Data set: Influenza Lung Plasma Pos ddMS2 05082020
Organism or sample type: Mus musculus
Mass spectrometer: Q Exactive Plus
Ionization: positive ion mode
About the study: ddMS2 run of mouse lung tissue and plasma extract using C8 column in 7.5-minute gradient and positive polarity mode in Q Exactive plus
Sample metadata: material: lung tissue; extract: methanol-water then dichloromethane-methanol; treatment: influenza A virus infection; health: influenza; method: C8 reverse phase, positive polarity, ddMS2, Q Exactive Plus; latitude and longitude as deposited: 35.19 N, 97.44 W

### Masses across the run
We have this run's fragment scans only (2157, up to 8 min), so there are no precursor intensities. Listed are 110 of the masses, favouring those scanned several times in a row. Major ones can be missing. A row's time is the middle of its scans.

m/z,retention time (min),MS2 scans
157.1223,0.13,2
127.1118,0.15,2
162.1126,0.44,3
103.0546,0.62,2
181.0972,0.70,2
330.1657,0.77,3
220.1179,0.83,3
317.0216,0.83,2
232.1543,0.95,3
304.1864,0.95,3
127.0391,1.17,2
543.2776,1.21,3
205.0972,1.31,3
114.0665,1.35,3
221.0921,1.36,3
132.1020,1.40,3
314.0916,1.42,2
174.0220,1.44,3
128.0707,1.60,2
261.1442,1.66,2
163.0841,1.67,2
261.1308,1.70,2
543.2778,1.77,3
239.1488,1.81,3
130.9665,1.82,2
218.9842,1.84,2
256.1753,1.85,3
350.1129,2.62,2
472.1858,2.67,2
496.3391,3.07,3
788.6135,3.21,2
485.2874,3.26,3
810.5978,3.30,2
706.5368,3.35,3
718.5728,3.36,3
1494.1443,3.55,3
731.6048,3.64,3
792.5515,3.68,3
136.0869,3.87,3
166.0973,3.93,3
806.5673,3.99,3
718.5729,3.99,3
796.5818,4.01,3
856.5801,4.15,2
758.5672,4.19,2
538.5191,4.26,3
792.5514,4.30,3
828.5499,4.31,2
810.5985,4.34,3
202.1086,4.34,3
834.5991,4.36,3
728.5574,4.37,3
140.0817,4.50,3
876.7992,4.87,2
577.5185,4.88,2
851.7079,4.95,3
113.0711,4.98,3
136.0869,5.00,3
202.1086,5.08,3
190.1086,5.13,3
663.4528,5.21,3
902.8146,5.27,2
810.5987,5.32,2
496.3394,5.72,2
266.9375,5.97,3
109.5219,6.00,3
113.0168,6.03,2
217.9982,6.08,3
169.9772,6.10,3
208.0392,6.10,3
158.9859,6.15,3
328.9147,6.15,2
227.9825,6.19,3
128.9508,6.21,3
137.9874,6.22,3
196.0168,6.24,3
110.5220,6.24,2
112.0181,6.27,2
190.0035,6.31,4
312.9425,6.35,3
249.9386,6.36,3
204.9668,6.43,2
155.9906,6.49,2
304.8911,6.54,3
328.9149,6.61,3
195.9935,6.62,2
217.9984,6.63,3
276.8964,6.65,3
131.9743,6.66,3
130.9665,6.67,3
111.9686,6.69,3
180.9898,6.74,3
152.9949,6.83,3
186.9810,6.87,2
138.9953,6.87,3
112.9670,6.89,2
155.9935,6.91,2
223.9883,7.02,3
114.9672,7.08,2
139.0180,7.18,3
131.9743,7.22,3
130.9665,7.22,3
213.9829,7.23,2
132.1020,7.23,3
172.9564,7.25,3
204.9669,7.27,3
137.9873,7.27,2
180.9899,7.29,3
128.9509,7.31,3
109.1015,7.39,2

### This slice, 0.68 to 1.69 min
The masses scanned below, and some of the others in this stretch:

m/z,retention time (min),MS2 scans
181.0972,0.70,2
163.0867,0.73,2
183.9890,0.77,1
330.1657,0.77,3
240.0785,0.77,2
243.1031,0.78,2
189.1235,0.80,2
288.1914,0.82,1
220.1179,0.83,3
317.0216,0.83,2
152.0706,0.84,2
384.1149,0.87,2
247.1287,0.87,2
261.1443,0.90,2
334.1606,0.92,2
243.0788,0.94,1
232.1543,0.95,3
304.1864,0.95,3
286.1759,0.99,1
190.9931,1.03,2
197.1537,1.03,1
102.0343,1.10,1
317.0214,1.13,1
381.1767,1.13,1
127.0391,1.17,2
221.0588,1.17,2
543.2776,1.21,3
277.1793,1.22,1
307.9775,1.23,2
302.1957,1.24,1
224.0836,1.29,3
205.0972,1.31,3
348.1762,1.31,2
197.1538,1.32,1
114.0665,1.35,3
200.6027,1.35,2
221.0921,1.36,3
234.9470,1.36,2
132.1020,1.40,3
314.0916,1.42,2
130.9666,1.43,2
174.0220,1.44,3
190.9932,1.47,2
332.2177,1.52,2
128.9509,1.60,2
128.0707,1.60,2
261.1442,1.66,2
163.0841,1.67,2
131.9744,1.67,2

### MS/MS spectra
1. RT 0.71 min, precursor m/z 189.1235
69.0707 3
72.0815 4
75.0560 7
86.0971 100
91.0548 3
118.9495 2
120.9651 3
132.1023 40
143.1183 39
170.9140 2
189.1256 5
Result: Ion C8H17N2O3+, likely [M+H]+ of C8H16N2O3; structure open.
Annotated peaks:
189.1256: C8H17N2O3+ precursor
143.1183: C7H15N2O+ (CH2O2 lost)
132.1023: C6H14NO2+ (C2H3NO lost)
86.0971: C5H12N+
75.0560: C2H7N2O+
Structure candidates for C8H16N2O3 [M+H]+, most likely first:
Gly-Ile, CCC(C)C(NC(=O)CN)C(=O)O 15%
Gly-Leu, CC(C)CC(NC(=O)CN)C(=O)O 12%
none of these 73%

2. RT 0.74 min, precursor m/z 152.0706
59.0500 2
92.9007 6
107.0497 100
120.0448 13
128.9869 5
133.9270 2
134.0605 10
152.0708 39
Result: The ion is C8H10NO2+.
Annotated peaks:
152.0708: C8H10NO2+ precursor
134.0605: C8H8NO+ (H2O lost)
120.0448: C7H6NO+ (CH4O lost)
107.0497: C7H7O+ (CH3NO lost)

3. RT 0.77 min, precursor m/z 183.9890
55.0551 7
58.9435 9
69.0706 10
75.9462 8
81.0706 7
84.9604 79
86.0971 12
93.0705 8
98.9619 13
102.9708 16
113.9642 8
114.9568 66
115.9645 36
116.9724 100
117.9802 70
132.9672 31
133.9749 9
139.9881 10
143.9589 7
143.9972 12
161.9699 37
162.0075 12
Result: Reads as inorganic or metal-containing ion.

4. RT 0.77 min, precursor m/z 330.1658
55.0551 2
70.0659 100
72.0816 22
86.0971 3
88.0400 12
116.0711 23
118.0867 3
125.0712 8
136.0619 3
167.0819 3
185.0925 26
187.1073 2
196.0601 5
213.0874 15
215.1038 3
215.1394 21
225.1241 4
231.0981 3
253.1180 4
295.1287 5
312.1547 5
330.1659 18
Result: [M+H]+ of C14H23N3O6; a weak lead is Asp-Pro-Val, CC(C)C(NC(=O)C1CCCN1C(=O)C(N)CC(=O)O)C(=O)O or something close to it. Class: Carboxylic acids and derivatives.
Annotated peaks:
330.1659: C14H24N3O6+ precursor
225.1241: C11H17N2O3+
215.1394: C10H19N2O3+
213.0874: C9H13N2O4+
185.0925: C8H13N2O3+
125.0712: C6H9N2O+
116.0711: C5H10NO2+
88.0400: C3H6NO2+
72.0816: C4H10N+
70.0659: C4H8N+

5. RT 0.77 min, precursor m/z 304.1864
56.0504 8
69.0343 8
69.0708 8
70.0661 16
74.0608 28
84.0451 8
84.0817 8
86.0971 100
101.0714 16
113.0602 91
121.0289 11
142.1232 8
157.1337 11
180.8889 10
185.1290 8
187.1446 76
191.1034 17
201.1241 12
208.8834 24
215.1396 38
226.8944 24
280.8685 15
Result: Ion C13H26N3O5+, likely [M+H]+ of C13H25N3O5; structure open. Class: Polypeptides.
Annotated peaks:
215.1396: C10H19N2O3+ (C3H7NO2 lost)
201.1241: C9H17N2O3+
191.1034: C7H15N2O4+
187.1446: C9H19N2O2+
185.1290: C9H17N2O2+
157.1337: C8H17N2O+
142.1232: C8H16NO+
121.0289: C7H5O2+
113.0602: C6H9O2+
101.0714: C4H9N2O+
86.0971: C5H12N+
84.0817: C5H10N+
84.0451: C4H6NO+
74.0608: C3H8NO+
70.0661: C4H8N+
69.0708: C5H9+
69.0343: C4H5O+
56.0504: C3H6N+

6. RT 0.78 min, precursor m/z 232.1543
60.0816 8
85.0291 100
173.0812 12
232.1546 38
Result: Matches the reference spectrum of CAR 4:0: C11H22NO4, ion [M]+. Compound class: acylcarnitine.
Annotated peaks:
232.1546: C11H22NO4+ precursor
173.0812: C8H13O4+ (C3H9N lost)
85.0291: C4H5O2+
60.0816: C3H10N+

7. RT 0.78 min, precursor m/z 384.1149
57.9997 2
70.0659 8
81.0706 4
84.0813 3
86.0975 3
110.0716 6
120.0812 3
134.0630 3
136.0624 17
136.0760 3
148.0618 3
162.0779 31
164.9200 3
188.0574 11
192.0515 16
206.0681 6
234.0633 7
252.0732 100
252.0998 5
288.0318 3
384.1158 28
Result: [M+H]+, C14H17N5O8, O=C(O)CC(Nc1ncnc2c1ncn2C1OC(CO)C(O)C1O)C(=O)O, S-N6-succinyladenosine [level 2].
Annotated peaks:
384.1158: C14H18N5O8+ precursor
234.0633: C9H8N5O3+
206.0681: C8H8N5O2+
192.0515: C6H10NO6+
188.0574: C8H6N5O+
162.0779: C7H8N5+
136.0624: C5H6N5+ protonated adenine

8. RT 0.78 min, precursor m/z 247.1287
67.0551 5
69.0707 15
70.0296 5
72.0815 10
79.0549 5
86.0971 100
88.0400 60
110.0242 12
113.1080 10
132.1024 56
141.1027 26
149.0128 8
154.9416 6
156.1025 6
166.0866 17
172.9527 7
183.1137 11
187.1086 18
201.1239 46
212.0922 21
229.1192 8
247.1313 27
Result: C10H18N2O5, [M+H]+: aspartylleucine or an isomer (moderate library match). CC(C)CC(NC(=O)C(N)CC(=O)O)C(=O)O.
Annotated peaks:
247.1313: C10H19N2O5+ precursor
229.1192: C10H17N2O4+ (H2O lost)
212.0922: C10H14NO4+ (H2O + NH3 lost)
201.1239: C9H17N2O3+ (CH2O2 lost)
187.1086: C8H15N2O3+ (C2H4O2 lost)
183.1137: C9H15N2O2+ (CH2O2 + H2O lost)
166.0866: C9H12NO2+
156.1025: C8H14NO2+ (C2H5NO3 lost)
141.1027: C7H13N2O+
132.1024: C6H14NO2+
113.1080: C6H13N2+
110.0242: C5H4NO2+
88.0400: C3H6NO2+
86.0971: C5H12N+
72.0815: C4H10N+
70.0296: C3H4NO+
69.0707: C5H9+

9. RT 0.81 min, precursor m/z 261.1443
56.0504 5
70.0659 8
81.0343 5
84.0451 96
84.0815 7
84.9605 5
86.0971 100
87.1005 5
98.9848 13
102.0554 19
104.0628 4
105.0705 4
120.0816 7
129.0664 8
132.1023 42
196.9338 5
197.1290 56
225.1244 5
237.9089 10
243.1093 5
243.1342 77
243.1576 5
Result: Ion C11H21N2O5+, likely [M+H]+ of C11H20N2O5; structure open. Class: Carboxylic acids and derivatives.
Annotated peaks:
243.1342: C11H19N2O4+ (H2O lost)
225.1244: C11H17N2O3+ (2 H2O lost)
197.1290: C10H17N2O2+ (CH2O2 + H2O lost)
132.1023: C6H14NO2+
129.0664: C5H9N2O2+
120.0816: C8H10N+
105.0705: C8H9+
102.0554: C4H8NO2+
86.0971: C5H12N+
84.0815: C5H10N+
84.0451: C4H6NO+
81.0343: C5H5O+
70.0659: C4H8N+
56.0504: C3H6N+
Structure candidates for C11H20N2O5 [M+H]+, most likely first:
glutamylisoleucine, CCC(C)C(NC(=O)C(N)CCC(=O)O)C(=O)O 43%
Glu-Leu, CC(C)CC(NC(=O)C(N)CCC(=O)O)C(=O)O 3%
gamma-Glu-Ile, CCC(C)C(NC(=O)CCC(N)C(=O)O)C(=O)O 3%
none of these 51%

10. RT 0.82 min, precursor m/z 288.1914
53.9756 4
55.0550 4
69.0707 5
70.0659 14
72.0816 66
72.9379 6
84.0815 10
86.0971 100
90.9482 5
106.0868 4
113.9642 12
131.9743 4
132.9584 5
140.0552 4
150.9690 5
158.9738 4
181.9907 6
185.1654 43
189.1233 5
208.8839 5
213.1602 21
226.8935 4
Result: [M+H]+ of C13H25N3O4; a weak lead is Ile-Val-Gly, CCC(C)C(N)C(=O)NC(C(=O)NCC(=O)O)C(C)C or something close to it. Class: Polypeptides.
Annotated peaks:
213.1602: C11H21N2O2+ (C2H5NO2 lost)
185.1654: C10H21N2O+
106.0868: C4H12NO2+
86.0971: C5H12N+
84.0815: C5H10N+
72.0816: C4H10N+
70.0659: C4H8N+
69.0707: C5H9+
55.0550: C4H7+
Structure candidates for C13H25N3O4 [M+H]+, most likely first:
Ile-Val-Gly, CCC(C)C(N)C(=O)NC(C(=O)NCC(=O)O)C(C)C 43%
Val-Ile-Gly, CCC(C)C(NC(=O)C(N)C(C)C)C(=O)NCC(=O)O 4%
none of these 53%

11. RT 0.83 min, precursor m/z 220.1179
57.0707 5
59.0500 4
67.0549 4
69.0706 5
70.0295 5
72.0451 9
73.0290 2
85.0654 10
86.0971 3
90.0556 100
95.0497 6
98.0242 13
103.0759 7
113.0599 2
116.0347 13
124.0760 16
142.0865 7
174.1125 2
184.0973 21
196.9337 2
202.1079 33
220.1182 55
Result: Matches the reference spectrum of pantothenic acid. Formula C9H17NO5, ion [M+H]+, structure C(=O)(NCCC(=O)O)C(O)C(C)(C)CO.
Annotated peaks:
220.1182: C9H18NO5+ precursor
202.1079: C9H16NO4+ (H2O lost)
184.0973: C9H14NO3+ (2 H2O lost)
174.1125: C8H16NO3+ (CH2O2 lost)
142.0865: C7H12NO2+ (C2H6O3 lost)
124.0760: C7H10NO+
116.0347: C4H6NO3+
113.0599: C6H9O2+
103.0759: C5H11O2+
98.0242: C4H4NO2+
95.0497: C6H7O+
90.0556: C3H8NO2+
86.0971: C5H12N+
85.0654: C5H9O+
73.0290: C3H5O2+
72.0451: C3H6NO+
70.0295: C3H4NO+
69.0706: C5H9+
67.0549: C5H7+
59.0500: C3H7O+
57.0707: C4H9+

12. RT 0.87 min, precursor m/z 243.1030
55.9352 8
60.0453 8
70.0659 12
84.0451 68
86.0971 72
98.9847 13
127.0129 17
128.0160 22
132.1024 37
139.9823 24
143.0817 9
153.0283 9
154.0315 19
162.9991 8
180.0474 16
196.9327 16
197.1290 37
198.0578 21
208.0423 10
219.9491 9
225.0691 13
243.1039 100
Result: Best ion formula, uncertain: C9H17NNaO5+. What was isolated is the M+1 isotope of that ion.

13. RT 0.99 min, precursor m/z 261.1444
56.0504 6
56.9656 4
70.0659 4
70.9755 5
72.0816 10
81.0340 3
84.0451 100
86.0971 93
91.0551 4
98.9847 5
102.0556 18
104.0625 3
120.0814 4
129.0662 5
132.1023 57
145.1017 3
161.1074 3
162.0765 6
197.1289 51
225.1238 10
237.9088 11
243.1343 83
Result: Ion C11H21N2O5+, likely [M+H]+ of C11H20N2O5; structure open.
Annotated peaks:
243.1343: C11H19N2O4+ (H2O lost)
225.1238: C11H17N2O3+ (2 H2O lost)
197.1289: C10H17N2O2+ (CH2O2 + H2O lost)
162.0765: C6H12NO4+ (C5H9NO lost)
132.1023: C6H14NO2+
129.0662: C5H9N2O2+
120.0814: C8H10N+
102.0556: C4H8NO2+
86.0971: C5H12N+
84.0451: C4H6NO+
72.0816: C4H10N+
56.0504: C3H6N+
Structure candidates for C11H20N2O5 [M+H]+, most likely first:
glutamylisoleucine, CCC(C)C(NC(=O)C(N)CCC(=O)O)C(=O)O 43%
Glu-Leu, CC(C)CC(NC(=O)C(N)CCC(=O)O)C(=O)O 3%
gamma-Glu-Ile, CCC(C)C(NC(=O)CCC(N)C(=O)O)C(=O)O 3%
none of these 51%

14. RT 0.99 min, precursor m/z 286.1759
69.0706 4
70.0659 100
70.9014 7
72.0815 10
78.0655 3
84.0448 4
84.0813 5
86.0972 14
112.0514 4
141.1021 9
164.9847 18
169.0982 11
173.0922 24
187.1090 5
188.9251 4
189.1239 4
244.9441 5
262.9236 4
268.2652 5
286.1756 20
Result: This mass peaks at the same time as that of scan 5, and the two masses fit one molecule, C13H25N3O5, as [M+H]+ there and [M+H-H2O]+ here. That would make the ion C13H24N3O4+.
Annotated peaks:
286.1756: C13H24N3O4+ precursor
189.1239: C8H17N2O3+ (C5H7NO lost)
173.0922: C7H13N2O3+
141.1021: C7H13N2O+
86.0972: C5H12N+
84.0813: C5H10N+
84.0448: C4H6NO+
72.0815: C4H10N+
70.0659: C4H8N+
69.0706: C5H9+

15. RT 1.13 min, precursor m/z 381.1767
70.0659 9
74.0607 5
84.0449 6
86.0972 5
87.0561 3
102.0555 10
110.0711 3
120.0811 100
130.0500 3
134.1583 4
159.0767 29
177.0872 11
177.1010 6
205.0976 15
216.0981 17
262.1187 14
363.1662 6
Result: Ion C17H25N4O6+, likely [M+H]+ of C17H24N4O6; structure open. Class: Polypeptides.
Annotated peaks:
216.0981: C8H14N3O4+
205.0976: C11H13N2O2+
177.0872: C6H13N2O4+
159.0767: C6H11N2O3+
120.0811: C8H10N+
102.0555: C4H8NO2+
86.0972: C5H12N+
84.0449: C4H6NO+
74.0607: C3H8NO+
70.0659: C4H8N+
Structure candidates for C17H24N4O6 [M+H]+, most likely first:
CC(O)C(NC(=O)CNC(=O)CNC(=O)C(N)Cc1ccccc1)C(=O)O (in silico) 22%
none of these 78%

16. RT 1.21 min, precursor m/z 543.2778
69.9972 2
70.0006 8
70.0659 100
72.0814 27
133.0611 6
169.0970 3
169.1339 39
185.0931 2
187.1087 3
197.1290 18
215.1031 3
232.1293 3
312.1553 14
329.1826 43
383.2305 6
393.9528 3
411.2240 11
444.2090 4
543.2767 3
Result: Ion C23H39N6O9+, likely [M+H]+ of C23H38N6O9; structure open.
Annotated peaks:
543.2767: C23H39N6O9+ precursor
197.1290: C10H17N2O2+
169.1339: C9H17N2O+
133.0611: C4H9N2O3+
72.0814: C4H10N+
70.0659: C4H8N+
Structure candidates for C23H38N6O9 [M+H]+, most likely first:
CC(C)C(N)C(=O)NC(CC(=O)O)C(=O)N1CCCC1C(=O)NC(C(=O)NC(CC(N)=O)C(=O)O)C(C)C (in silico) 20%
none of these 80%

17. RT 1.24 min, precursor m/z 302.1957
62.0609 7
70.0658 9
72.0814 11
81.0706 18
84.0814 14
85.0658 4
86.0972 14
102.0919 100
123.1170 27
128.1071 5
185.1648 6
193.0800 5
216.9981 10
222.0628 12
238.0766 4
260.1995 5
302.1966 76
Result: [M+H]+ of C15H27NO5; best candidate, uncertain: CC1(C)CC(OC(=O)CCC(=O)O)CC(C)(C)N1CCO.
Annotated peaks:
302.1966: C15H28NO5+ precursor
128.1071: C7H14NO+
123.1170: C9H15+
102.0919: C5H12NO+
86.0972: C5H12N+
85.0658: C5H9O+
84.0814: C5H10N+
81.0706: C6H9+
72.0814: C4H10N+
70.0658: C4H8N+
62.0609: C2H8NO+
Structure candidates for C15H27NO5 [M+H]+, most likely first:
CC1(C)CC(OC(=O)CCC(=O)O)CC(C)(C)N1CCO 61%
CC1(C)CC(O)CC(C)(C)N1CCOC(=O)CCC(=O)O 5%
CCON1C(C)(C)CC(OC(=O)CCC(=O)O)CC1(C)C 4%
CC(O)N1C(C)(C)CC(OC(=O)CCC(=O)O)CC1(C)C 3%
none of these 27%

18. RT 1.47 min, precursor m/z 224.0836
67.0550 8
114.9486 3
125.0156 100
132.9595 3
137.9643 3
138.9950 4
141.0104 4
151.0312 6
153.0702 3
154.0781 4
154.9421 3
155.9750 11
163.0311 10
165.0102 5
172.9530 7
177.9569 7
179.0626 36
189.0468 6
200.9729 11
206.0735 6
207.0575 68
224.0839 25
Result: The ion is C12H15ClNO+. Class: Benzene and substituted derivatives.
Annotated peaks:
224.0839: C12H15ClNO+ precursor
207.0575: C12H12ClO+ (NH3 lost)
206.0735: C12H13ClN+ (H2O lost)
189.0468: C12H10Cl+ (H2O + NH3 lost)
179.0626: C11H12Cl+ (CH3NO lost)
165.0102: C9H6ClO+ (C3H9N lost)
163.0311: C10H8Cl+ (C2H7NO lost)
151.0312: C9H8Cl+ (C3H7NO lost)
125.0156: C7H6Cl+ (C5H9NO lost)
67.0550: C5H7+

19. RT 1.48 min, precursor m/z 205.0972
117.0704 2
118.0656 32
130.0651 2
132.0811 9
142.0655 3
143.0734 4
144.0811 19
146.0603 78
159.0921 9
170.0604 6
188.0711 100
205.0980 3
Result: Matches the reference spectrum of Tryptophan. Formula C11H12N2O2, ion [M+H]+, structure NC(Cc1c[nH]c2ccccc12)C(=O)O. Ambiguous: O=C(O)CNCc1c[nH]c2ccccc12 fits too.
Annotated peaks:
205.0980: C11H13N2O2+ precursor
188.0711: C11H10NO2+ (NH3 lost)
170.0604: C11H8NO+ (H2O + NH3 lost)
159.0921: C10H11N2+ (CH2O2 lost)
146.0603: C9H8NO+ (C2H5NO lost)
144.0811: C10H10N+ (CH3NO2 lost)
142.0655: C10H8N+ (CH5NO2 lost)
132.0811: C9H10N+ (C2H3NO2 lost)
130.0651: C9H8N+ (C2H5NO2 lost)
118.0656: C8H8N+ (C3H5NO2 lost)
117.0704: C9H9+ (C2H4N2O2 lost)

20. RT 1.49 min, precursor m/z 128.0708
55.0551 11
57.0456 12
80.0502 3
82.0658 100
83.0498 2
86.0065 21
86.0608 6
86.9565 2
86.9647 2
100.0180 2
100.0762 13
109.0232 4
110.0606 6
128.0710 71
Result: The ion is C6H10NO2+.
Annotated peaks:
128.0710: C6H10NO2+ precursor
110.0606: C6H8NO+ (H2O lost)
100.0762: C5H10NO+ (CO lost)
86.0608: C4H8NO+ (C2H2O lost)
82.0658: C5H8N+ (CH2O2 lost)
55.0551: C4H7+ (C2H3NO2 lost)

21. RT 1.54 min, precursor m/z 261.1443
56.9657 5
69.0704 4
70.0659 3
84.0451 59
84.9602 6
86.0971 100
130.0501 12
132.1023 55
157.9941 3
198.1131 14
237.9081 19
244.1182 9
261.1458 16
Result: Putatively gamma-Glutamylleucine (C11H20N2O5, [M+H]+): C(C)(C)CC(NC(=O)CCC(N)C(=O)O)C(=O)O No standard was run, so an isomer is possible. Compound class: Carboxylic acids and derivatives.
Annotated peaks:
261.1458: C11H21N2O5+ precursor
244.1182: C11H18NO5+ (NH3 lost)
198.1131: C10H16NO3+ (CH5NO2 lost)
132.1023: C6H14NO2+
130.0501: C5H8NO3+
86.0971: C5H12N+
84.0451: C4H6NO+

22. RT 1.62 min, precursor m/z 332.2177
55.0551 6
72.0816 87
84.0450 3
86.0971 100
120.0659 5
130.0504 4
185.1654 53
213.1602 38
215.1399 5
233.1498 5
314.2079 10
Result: Ion C15H30N3O5+, likely [M+H]+ of C15H29N3O5; structure open.
Annotated peaks:
314.2079: C15H28N3O4+ (H2O lost)
233.1498: C10H21N2O4+ (C5H9NO lost)
215.1399: C10H19N2O3+
213.1602: C11H21N2O2+
185.1654: C10H21N2O+
120.0659: C4H10NO3+
86.0971: C5H12N+
72.0816: C4H10N+
55.0551: C4H7+
Structure candidates for C15H29N3O5 [M+H]+, most likely first:
Leu-Val-Thr, CC(C)CC(N)C(=O)NC(C(=O)NC(C(=O)O)C(C)O)C(C)C 9%
Ile-Val-Thr, CCC(C)C(N)C(=O)NC(C(=O)NC(C(=O)O)C(C)O)C(C)C 3%
none of these 88%

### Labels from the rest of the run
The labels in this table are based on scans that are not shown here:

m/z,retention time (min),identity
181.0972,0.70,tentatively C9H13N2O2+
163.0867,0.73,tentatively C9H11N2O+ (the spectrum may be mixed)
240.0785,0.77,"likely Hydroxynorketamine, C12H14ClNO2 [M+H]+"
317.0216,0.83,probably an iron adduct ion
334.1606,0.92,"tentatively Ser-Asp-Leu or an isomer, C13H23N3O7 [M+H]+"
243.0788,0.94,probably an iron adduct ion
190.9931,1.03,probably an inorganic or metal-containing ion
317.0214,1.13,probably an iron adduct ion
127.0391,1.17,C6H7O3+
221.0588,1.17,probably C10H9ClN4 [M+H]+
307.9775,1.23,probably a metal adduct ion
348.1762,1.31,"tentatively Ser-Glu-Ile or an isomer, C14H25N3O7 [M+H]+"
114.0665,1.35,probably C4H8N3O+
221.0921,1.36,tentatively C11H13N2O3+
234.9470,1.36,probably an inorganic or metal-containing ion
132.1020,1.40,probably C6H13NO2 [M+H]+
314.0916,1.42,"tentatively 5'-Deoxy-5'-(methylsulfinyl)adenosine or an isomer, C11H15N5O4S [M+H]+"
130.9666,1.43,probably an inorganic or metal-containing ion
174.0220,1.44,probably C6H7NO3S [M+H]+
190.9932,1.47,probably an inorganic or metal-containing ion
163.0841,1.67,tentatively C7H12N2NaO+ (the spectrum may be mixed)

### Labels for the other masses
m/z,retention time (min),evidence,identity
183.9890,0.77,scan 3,probably an inorganic or metal-containing ion
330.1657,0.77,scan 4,"tentatively Asp-Pro-Val or an isomer, C14H23N3O6 [M+H]+"
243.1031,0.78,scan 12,perhaps an isotope peak of C9H17NNaO5+
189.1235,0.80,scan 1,probably C8H16N2O3 [M+H]+
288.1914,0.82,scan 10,"tentatively Ile-Val-Gly or an isomer, C13H25N3O4 [M+H]+"
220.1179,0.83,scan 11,"putatively pantothenic acid, C9H17NO5 [M+H]+"
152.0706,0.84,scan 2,C8H10NO2+
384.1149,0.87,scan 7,"putatively S-N6-succinyladenosine, C14H17N5O8 [M+H]+"
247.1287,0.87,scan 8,"tentatively aspartylleucine or an isomer, C10H18N2O5 [M+H]+"
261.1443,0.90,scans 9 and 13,probably C11H20N2O5 [M+H]+
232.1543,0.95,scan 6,"putatively CAR 4:0, C11H22NO4 [M]+"
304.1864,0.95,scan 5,probably C13H25N3O5 [M+H]+
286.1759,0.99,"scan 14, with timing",probably [M+H-H2O]+ of the molecule that gives 304.1864 (C13H25N3O5)
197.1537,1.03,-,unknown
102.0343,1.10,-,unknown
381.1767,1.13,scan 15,probably C17H24N4O6 [M+H]+
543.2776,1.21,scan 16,probably C23H38N6O9 [M+H]+
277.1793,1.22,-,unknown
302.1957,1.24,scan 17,"tentatively CC1(C)CC(OC(=O)CCC(=O)O)CC(C)(C)N1CCO, C15H27NO5 [M+H]+, usually a lab contaminant"
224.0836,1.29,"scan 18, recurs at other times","C12H15ClNO+ (perhaps background, or a peak's tail)"
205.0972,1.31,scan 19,"putatively Tryptophan or an isomer, C11H12N2O2 [M+H]+"
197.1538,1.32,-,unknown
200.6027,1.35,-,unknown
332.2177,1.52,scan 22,probably C15H29N3O5 [M+H]+
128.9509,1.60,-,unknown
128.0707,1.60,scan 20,C6H10NO2+
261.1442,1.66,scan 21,"putatively gamma-Glutamylleucine or an isomer, C11H20N2O5 [M+H]+"
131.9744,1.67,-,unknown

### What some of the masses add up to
- At 0.95 min, 2 masses probably come from one molecule, C13H25N3O5: 304.1864 [M+H]+ and 286.1759 [M+H-H2O]+.